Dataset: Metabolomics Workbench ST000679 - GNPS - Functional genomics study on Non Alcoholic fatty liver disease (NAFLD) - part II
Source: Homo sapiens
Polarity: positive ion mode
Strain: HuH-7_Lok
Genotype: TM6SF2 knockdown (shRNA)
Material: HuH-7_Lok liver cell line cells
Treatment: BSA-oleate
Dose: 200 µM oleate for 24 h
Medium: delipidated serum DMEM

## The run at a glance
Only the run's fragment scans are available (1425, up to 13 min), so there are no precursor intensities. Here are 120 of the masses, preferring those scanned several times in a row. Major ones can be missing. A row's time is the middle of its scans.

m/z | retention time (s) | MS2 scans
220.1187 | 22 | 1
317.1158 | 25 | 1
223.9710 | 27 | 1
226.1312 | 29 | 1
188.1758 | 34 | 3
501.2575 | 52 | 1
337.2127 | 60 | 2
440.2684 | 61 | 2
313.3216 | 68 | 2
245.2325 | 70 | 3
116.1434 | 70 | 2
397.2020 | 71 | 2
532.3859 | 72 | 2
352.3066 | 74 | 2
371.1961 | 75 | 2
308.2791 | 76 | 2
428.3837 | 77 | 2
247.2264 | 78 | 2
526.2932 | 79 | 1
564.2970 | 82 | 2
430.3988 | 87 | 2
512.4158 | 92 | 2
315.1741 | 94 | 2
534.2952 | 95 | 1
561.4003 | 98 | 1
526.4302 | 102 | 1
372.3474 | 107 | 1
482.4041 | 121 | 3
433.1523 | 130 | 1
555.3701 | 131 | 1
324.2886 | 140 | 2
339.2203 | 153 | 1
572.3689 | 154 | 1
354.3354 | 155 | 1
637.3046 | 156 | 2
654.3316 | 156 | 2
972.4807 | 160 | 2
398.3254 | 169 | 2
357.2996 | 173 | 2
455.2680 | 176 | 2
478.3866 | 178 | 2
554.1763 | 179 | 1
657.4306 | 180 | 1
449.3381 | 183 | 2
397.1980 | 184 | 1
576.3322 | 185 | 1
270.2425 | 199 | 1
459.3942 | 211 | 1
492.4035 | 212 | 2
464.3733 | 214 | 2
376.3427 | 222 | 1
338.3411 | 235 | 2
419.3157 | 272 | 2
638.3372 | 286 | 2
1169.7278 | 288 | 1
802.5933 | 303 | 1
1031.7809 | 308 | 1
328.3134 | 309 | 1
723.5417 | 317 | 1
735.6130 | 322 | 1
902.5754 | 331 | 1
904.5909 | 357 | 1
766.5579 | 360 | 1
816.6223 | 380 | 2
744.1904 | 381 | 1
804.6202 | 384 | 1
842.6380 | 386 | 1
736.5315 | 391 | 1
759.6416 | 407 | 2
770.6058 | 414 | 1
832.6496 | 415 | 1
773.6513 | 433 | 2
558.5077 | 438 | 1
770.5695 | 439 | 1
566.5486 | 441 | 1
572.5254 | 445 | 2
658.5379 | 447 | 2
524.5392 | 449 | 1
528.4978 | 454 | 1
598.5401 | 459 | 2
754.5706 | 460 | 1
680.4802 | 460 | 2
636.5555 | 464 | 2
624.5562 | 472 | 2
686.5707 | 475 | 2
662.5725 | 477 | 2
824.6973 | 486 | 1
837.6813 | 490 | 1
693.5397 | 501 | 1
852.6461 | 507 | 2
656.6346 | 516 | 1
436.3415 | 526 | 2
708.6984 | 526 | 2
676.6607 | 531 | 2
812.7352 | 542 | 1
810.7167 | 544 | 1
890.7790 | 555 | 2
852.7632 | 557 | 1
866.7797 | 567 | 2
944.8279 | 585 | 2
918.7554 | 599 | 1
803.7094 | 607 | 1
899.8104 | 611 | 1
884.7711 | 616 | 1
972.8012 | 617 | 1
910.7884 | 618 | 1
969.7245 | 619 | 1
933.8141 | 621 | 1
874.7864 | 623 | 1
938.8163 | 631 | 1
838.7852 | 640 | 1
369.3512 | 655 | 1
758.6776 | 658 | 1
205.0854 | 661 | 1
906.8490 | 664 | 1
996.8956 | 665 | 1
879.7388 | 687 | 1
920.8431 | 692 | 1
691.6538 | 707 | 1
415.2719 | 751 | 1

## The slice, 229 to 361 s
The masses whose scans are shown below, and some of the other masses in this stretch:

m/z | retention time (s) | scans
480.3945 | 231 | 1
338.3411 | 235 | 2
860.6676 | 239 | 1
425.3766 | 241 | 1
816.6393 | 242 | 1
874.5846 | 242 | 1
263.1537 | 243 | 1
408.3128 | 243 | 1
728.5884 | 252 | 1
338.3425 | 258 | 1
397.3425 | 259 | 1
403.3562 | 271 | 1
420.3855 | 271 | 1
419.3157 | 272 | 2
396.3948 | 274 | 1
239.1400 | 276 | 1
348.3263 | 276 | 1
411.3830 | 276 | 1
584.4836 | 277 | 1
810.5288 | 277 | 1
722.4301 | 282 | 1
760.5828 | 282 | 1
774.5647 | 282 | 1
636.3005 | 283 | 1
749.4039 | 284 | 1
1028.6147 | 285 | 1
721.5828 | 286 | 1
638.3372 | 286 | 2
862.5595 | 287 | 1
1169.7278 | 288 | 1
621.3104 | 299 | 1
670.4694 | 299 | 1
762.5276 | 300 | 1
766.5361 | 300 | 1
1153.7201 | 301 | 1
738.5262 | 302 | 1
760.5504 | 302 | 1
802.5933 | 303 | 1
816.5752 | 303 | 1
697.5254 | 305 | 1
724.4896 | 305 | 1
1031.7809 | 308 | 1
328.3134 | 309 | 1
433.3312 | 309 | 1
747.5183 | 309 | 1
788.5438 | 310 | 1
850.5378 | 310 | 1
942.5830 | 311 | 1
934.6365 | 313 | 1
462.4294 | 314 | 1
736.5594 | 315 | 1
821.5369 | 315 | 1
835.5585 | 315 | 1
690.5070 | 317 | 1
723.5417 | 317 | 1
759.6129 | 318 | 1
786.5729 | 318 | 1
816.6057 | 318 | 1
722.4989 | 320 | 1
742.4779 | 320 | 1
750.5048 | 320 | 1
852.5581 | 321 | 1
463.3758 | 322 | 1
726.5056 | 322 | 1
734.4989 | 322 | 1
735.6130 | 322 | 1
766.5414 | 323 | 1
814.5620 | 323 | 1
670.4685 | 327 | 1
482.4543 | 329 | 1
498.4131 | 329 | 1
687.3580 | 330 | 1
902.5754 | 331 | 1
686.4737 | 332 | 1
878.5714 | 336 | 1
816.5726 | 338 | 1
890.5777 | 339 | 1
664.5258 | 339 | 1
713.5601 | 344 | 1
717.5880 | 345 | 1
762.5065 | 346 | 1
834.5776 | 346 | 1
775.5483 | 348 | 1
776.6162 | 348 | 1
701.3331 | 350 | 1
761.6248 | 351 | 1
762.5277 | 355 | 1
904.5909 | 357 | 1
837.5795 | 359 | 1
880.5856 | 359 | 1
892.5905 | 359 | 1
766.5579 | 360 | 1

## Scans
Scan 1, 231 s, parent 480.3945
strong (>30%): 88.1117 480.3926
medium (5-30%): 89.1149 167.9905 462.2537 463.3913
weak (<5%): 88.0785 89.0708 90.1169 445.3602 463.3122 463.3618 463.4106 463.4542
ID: Fragments with one fitting formula: 89.0708 C3H9N2O+, 88.1117 C5H14N+.

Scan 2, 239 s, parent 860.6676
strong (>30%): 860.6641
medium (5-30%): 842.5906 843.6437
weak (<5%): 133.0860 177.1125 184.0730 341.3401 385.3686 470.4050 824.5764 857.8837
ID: Neutral losses: NH3 to 843.6437. Fragments with one fitting formula: 133.0860 C6H13O3+.

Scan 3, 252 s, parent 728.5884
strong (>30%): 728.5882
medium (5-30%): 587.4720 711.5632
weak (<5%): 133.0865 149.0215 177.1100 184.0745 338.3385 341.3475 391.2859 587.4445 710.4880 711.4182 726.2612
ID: Neutral losses: NH3 to 711.5632. Fragments with one fitting formula: 133.0865 C6H13O3+.

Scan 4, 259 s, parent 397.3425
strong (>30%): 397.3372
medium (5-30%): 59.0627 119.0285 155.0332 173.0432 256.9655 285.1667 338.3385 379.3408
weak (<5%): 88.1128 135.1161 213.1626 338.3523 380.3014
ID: Fragments with one fitting formula: 135.1161 C10H15+, 88.1128 C5H14N+.

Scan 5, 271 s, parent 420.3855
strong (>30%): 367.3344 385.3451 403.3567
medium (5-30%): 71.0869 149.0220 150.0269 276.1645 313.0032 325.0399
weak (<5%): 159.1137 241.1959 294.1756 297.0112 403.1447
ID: Tentative formulas, best first: C27H50NO2+, score 0.66. If C27H50NO2+: fragments: 403.3567 C27H47O2+, 385.3451 C27H45O+, 367.3344 C27H43+.

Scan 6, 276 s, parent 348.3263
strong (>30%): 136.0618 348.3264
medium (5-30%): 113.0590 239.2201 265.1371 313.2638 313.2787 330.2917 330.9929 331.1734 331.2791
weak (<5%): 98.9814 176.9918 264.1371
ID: Best ion formula, uncertain: C23H42NO+. This scan alone may not settle the call.

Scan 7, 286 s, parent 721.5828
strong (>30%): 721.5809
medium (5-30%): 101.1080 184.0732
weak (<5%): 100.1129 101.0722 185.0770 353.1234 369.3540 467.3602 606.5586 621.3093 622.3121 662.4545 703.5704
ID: Neutral losses: H2O to 703.5704. Fragments with one fitting formula: 101.1080 C5H13N2+, 100.1129 C6H14N+.

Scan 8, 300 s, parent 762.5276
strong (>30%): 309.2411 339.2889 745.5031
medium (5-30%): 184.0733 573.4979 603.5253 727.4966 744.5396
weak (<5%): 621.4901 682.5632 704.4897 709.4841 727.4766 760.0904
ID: Ion C40H77NO10P+, likely [M+NH4]+ of C40H73O10P; structure open. Class: Glycerophospholipids.
Peak formulas, by exact mass:
  m/z 184.0733 C5H15NO4P+
  m/z 309.2411 C19H33O3+
  m/z 339.2889 C21H39O3+
  m/z 573.4979 C34H70O4P+
  m/z 745.5031 C40H74O10P+ (NH3 lost)

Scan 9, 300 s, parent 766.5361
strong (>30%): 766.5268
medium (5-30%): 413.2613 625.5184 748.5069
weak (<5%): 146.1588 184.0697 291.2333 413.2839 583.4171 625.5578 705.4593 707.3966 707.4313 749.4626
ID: Formula only (level 4): ion C43H77NO8P+; adduct uncertain.
Peak formulas, by exact mass:
  m/z 291.2333 C19H31O2+
  m/z 413.2839 C30H37O+
  m/z 625.5184 C41H69O4+
  m/z 625.5578 C42H73O3+
  m/z 748.5069 C43H73O8P+•

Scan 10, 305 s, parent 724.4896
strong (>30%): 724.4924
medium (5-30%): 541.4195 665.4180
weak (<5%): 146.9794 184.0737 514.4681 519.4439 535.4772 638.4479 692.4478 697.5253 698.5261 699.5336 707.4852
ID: Ion C38H72NNaO8P+, likely [M+Na]+ of C38H72NO8P; structure open. Class: Glycerophospholipids.
Peak formulas, by exact mass:
  m/z 535.4772 C37H61NO+•
  m/z 638.4479 C34H66NNaO6P+ (C4H6O2 lost)
  m/z 665.4180 C35H63NaO8P+ (C3H9N lost)
  m/z 707.4852 C38H71NNaO7P+•
  m/z 724.4924 precursor

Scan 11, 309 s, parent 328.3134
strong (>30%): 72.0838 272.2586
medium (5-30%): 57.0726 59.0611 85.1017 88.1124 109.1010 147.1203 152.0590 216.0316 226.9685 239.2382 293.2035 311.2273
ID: Fragments with one fitting formula: 109.1010 C8H13+, 88.1124 C5H14N+, 85.1017 C6H13+, 59.0611 C2H7N2+.

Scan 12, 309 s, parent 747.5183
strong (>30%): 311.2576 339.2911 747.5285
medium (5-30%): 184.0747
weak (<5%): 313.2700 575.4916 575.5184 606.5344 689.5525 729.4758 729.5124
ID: Ion C40H76O10P+, likely [M+H]+ of C40H75O10P; structure open. Class: Glycerophospholipids.
Peak formulas, by exact mass:
  m/z 311.2576 C19H35O3+
  m/z 339.2911 C21H39O3+

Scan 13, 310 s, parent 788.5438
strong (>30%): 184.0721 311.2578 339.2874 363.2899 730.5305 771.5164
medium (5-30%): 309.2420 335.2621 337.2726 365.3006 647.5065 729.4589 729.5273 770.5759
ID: Best ion formula, uncertain: C42H79NO10P+.
Peak formulas, by exact mass:
  m/z 309.2420 C19H33O3+
  m/z 311.2578 C19H35O3+
  m/z 335.2621 C24H33N+•
  m/z 337.2726 C21H37O3+
  m/z 339.2874 C21H39O3+
  m/z 363.2899 C23H39O3+
  m/z 729.5273 C40H76NO8P+•
  m/z 771.5164 C42H76O10P+ (NH3 lost)

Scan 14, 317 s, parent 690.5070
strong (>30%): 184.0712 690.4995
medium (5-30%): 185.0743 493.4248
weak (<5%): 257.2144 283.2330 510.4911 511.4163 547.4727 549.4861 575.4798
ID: Best ion formula, uncertain: C37H73NO8P+. This ion alone may not settle the call.

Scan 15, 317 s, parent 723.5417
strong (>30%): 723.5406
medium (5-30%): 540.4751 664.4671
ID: Ion C39H77N2NaO6P+, likely [M+Na]+ of C39H77N2O6P; structure open. Class: Sphingolipids.
Peak formulas, by exact mass:
  m/z 664.4671 C36H68NNaO6P+ (C3H9N lost)
  m/z 723.5406 precursor

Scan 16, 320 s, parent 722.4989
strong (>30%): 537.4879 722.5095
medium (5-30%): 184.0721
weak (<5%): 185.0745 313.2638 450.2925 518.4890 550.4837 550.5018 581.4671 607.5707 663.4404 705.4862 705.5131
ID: phosphatidylserine; PS 31:0; C37H72NO10P; [M+H]+.
Peak formulas, by exact mass:
  m/z 537.4879 C34H65O4+
  m/z 550.4837 C34H64NO4+
  m/z 581.4671 C35H66O4P+

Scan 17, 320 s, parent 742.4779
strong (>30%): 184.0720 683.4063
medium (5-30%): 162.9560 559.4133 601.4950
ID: Neutral losses: C3H9N to 683.4063. Tentative formulas, best first: C38H74KNO8P+, score 0.25.

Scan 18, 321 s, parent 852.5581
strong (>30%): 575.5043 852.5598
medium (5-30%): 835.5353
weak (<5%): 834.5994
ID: Fragments are those of a phosphatidylinositol. Mass fits PI 34:2, C43H79O13P, as [M+NH4]+.
Peak formulas, by exact mass:
  m/z 575.5043 C37H67O4+
  m/z 835.5353 C43H80O13P+ (NH3 lost)
  m/z 852.5598 precursor

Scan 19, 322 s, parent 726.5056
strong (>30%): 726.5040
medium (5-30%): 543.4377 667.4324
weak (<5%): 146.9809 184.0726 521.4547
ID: Lipid PC 30:1 (C38H74NO8P, [M+Na]+); chains and positions are not fixed.
Peak formulas, by exact mass:
  m/z 146.9809 C2H5NaO4P+
  m/z 667.4324 C35H65NaO8P+ (C3H9N lost)
  m/z 726.5040 precursor

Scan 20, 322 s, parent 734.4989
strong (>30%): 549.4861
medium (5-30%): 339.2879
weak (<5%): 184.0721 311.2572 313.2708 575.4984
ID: PS 32:1, C38H72NO10P, [M+H]+; phosphatidylserine by its class-specific fragments.
Peak formulas, by exact mass:
  m/z 339.2879 C21H39O3+
  m/z 549.4861 C35H65O4+

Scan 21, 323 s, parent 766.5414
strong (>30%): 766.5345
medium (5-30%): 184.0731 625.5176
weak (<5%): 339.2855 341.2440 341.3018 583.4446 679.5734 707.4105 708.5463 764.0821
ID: The ion is C43H77NO8P+. Class: Glycerophospholipids.
Peak formulas, by exact mass:
  m/z 184.0731 C5H15NO4P+
  m/z 341.2440 C16H38O5P+
  m/z 625.5176 C41H69O4+
  m/z 766.5345 precursor

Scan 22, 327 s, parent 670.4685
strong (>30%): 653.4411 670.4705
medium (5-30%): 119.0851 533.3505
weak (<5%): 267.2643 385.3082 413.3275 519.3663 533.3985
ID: Best ion formula, uncertain: C40H64NO7+.
Peak formulas, by exact mass:
  m/z 119.0851 C9H11+
  m/z 385.3082 C26H41O2+
  m/z 533.3985 C36H53O3+
  m/z 653.4411 C40H61O7+ (NH3 lost)
  m/z 670.4705 precursor

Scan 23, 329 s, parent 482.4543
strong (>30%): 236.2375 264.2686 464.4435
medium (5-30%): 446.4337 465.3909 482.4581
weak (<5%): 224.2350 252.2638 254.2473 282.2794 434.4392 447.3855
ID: Fragments are those of a ceramide. Mass fits Cer 30:1;O2, C30H59NO3, as [M+H]+.
Peak formulas, by exact mass:
  m/z 236.2375 C16H30N+
  m/z 254.2473 C16H32NO+
  m/z 264.2686 C18H34N+
  m/z 282.2794 C18H36NO+
  m/z 446.4337 C30H56NO+ (2 H2O lost)
  m/z 464.4435 C30H58NO2+ (H2O lost)
  m/z 482.4581 precursor

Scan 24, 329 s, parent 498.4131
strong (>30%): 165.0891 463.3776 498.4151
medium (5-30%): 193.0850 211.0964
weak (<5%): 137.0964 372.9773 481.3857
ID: Ion C29H56NO5+, likely [M+NH4]+ of C29H52O5; structure open.
Peak formulas, by exact mass:
  m/z 193.0850 C11H13O3+
  m/z 211.0964 C11H15O4+
  m/z 463.3776 C29H51O4+ (H2O + NH3 lost)
  m/z 498.4151 precursor

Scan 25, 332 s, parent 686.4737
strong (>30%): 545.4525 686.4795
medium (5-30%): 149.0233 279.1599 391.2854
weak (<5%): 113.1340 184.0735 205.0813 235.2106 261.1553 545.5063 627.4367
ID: PE 32:3, C37H68NO8P, [M+H]+; phosphatidylethanolamine by its class-specific fragments.
Peak formulas, by exact mass:
  m/z 149.0233 C8H5O3+
  m/z 279.1599 C16H23O4+
  m/z 391.2854 C24H39O4+
  m/z 686.4795 precursor

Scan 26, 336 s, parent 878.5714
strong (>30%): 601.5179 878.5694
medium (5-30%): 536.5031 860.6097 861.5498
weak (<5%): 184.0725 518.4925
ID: Level 3: PI 36:3 | C45H81O13P | [M+NH4]+.
Peak formulas, by exact mass:
  m/z 536.5031 C34H66NO3+
  m/z 601.5179 C39H69O4+
  m/z 861.5498 C45H82O13P+ (NH3 lost)
  m/z 878.5694 precursor

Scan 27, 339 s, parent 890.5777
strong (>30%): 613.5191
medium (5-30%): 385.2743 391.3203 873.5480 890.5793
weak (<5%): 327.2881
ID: Lipid: PI 37:4 (C46H81O13P, [M+NH4]+).
Peak formulas, by exact mass:
  m/z 385.2743 C25H37O3+
  m/z 391.3203 C25H43O3+
  m/z 613.5191 C40H69O4+
  m/z 873.5480 C46H82O13P+ (NH3 lost)
  m/z 890.5793 precursor

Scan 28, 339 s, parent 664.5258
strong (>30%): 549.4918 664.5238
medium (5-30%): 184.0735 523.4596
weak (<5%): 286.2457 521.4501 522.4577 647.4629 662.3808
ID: [M+H]+ of PC O-28:0, C36H74NO7P (rule-based lipid annotation).
Peak formulas, by exact mass:
  m/z 184.0735 C5H15NO4P+
  m/z 664.5238 precursor

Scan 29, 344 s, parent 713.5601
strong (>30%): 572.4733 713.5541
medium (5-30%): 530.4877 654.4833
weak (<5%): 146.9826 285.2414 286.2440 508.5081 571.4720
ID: Lipid SM 33:0;O2 (C38H79N2O6P, [M+Na]+); chains and positions are not fixed.
Peak formulas, by exact mass:
  m/z 654.4833 C35H70NNaO6P+ (C3H9N lost)
  m/z 713.5541 precursor

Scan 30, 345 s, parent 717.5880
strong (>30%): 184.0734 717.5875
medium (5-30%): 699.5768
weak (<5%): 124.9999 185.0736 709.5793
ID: sphingomyelin; SM 35:1;O2; C40H81N2O6P; [M+H]+.
Peak formulas, by exact mass:
  m/z 184.0734 C5H15NO4P+
  m/z 699.5768 C40H80N2O5P+ (H2O lost)
  m/z 717.5875 precursor

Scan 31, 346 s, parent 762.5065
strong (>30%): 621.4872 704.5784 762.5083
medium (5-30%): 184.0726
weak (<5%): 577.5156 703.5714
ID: The ion is C43H73NO8P+. Class: Glycerophospholipids.
Peak formulas, by exact mass:
  m/z 184.0726 C5H15NO4P+
  m/z 621.4872 C41H65O4+
  m/z 762.5083 precursor

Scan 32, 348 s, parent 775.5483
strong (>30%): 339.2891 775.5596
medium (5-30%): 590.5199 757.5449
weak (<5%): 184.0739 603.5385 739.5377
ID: Best ion formula, uncertain: C42H80O10P+.
Peak formulas, by exact mass:
  m/z 339.2891 C21H39O3+

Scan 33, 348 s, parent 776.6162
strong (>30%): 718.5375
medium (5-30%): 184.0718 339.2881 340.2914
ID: Lipid PC 35:0 (C43H86NO8P, [M+H]+); chains and positions are not fixed.
Peak formulas, by exact mass:
  m/z 339.2881 C21H39O3+
  m/z 718.5375 C39H77NO8P+ (C4H10 lost)

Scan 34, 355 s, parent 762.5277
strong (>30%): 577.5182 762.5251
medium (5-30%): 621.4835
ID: The ion is C40H77NO10P+. Class: Glycerophospholipids.
Peak formulas, by exact mass:
  m/z 577.5182 C37H69O4+
  m/z 621.4835 C34H70O7P+
  m/z 762.5251 precursor

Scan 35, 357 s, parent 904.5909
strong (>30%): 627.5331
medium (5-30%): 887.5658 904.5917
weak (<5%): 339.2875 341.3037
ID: Ion C47H87NO13P+, likely [M+NH4]+ of C47H83O13P; structure open. Class: Glycerophospholipids.
Peak formulas, by exact mass:
  m/z 627.5331 C41H71O4+
  m/z 887.5658 C47H84O13P+ (NH3 lost)
  m/z 904.5917 precursor

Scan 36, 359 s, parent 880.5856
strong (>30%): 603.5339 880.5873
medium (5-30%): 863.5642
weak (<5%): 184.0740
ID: Ion C45H87NO13P+, likely [M+NH4]+ of C45H83O13P; structure open. Class: Glycerophospholipids.
Peak formulas, by exact mass:
  m/z 603.5339 C39H71O4+
  m/z 863.5642 C45H84O13P+ (NH3 lost)
  m/z 880.5873 precursor

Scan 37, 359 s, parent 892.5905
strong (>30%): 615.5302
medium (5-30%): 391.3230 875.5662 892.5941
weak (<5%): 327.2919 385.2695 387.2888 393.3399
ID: PI 37:3, C46H83O13P, [M+NH4]+; phosphatidylinositol by its class-specific fragments.
Peak formulas, by exact mass:
  m/z 387.2888 C25H39O3+
  m/z 875.5662 C46H84O13P+ (NH3 lost)
  m/z 892.5941 precursor

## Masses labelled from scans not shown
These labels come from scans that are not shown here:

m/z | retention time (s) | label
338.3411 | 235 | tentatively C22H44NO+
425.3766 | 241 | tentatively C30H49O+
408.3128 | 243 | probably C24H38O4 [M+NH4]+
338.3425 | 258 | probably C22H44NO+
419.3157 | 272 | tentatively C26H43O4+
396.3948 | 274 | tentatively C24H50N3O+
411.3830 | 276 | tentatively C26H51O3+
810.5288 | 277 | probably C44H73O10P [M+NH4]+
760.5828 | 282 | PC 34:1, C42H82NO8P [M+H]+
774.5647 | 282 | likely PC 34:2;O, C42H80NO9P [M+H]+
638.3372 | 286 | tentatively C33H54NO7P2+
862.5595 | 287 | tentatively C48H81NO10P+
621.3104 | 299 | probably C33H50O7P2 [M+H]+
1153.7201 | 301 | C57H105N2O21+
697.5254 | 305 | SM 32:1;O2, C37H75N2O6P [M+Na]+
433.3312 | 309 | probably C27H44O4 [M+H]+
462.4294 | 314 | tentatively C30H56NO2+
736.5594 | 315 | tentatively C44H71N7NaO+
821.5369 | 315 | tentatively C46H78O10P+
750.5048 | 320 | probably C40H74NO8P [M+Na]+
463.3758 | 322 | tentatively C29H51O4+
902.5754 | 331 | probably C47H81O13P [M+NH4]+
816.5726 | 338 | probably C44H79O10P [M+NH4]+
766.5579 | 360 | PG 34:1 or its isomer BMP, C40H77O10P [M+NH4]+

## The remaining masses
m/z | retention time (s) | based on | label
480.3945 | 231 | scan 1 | unknown
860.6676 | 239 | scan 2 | unknown
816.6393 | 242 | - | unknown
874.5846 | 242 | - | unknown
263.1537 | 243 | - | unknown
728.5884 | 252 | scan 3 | unknown
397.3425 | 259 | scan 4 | unknown
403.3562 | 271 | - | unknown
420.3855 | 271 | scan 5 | unknown
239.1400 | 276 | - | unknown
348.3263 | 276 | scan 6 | tentatively C23H42NO+
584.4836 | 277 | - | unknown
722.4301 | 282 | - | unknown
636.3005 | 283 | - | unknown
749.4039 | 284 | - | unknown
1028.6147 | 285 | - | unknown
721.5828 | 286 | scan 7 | unknown
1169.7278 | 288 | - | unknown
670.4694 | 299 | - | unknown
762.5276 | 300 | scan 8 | probably C40H73O10P [M+NH4]+
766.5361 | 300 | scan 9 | C43H77NO8P+
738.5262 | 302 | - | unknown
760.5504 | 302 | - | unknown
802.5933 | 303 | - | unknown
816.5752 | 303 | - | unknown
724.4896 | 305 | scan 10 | probably C38H72NO8P [M+Na]+
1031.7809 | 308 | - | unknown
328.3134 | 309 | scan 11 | unknown
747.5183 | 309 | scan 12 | probably C40H75O10P [M+H]+
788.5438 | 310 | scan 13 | tentatively C42H79NO10P+
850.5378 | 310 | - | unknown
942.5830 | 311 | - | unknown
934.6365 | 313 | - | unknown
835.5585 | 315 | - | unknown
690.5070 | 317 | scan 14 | tentatively C37H73NO8P+
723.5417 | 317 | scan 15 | probably C39H77N2O6P [M+Na]+
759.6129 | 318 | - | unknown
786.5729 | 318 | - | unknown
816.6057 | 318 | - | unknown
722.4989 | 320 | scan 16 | PS 31:0, C37H72NO10P [M+H]+
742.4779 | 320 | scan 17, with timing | probably [M+K]+ of the molecule that gives 726.5056 (PC 30:1)
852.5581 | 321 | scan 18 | PI 34:2, C43H79O13P [M+NH4]+
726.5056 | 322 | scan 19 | PC 30:1, C38H74NO8P [M+Na]+
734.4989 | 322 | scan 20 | PS 32:1, C38H72NO10P [M+H]+
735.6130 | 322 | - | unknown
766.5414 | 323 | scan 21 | C43H77NO8P+
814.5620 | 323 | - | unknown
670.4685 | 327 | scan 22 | tentatively C40H64NO7+
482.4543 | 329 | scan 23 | Cer 30:1;O2, C30H59NO3 [M+H]+
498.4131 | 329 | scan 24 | probably C29H52O5 [M+NH4]+
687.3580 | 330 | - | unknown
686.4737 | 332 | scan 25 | PE 32:3, C37H68NO8P [M+H]+
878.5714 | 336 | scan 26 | PI 36:3, C45H81O13P [M+NH4]+
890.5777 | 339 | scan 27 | PI 37:4, C46H81O13P [M+NH4]+
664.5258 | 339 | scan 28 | PC O-28:0, C36H74NO7P [M+H]+
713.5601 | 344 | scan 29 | SM 33:0;O2, C38H79N2O6P [M+Na]+
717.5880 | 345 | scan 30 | SM 35:1;O2, C40H81N2O6P [M+H]+
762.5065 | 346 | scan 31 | C43H73NO8P+
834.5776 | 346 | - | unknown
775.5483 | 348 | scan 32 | tentatively C42H80O10P+
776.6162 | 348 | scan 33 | PC 35:0, C43H86NO8P [M+H]+
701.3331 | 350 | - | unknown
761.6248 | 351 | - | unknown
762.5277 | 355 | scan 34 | C40H77NO10P+
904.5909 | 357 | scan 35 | probably C47H83O13P [M+NH4]+
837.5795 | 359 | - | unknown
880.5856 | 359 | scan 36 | probably C45H83O13P [M+NH4]+
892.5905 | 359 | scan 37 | PI 37:3, C46H83O13P [M+NH4]+

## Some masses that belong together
- At 322 s, 2 masses probably come from one molecule, PC 30:1 (C38H74NO8P): 726.5056 [M+Na]+ and 742.4779 [M+K]+.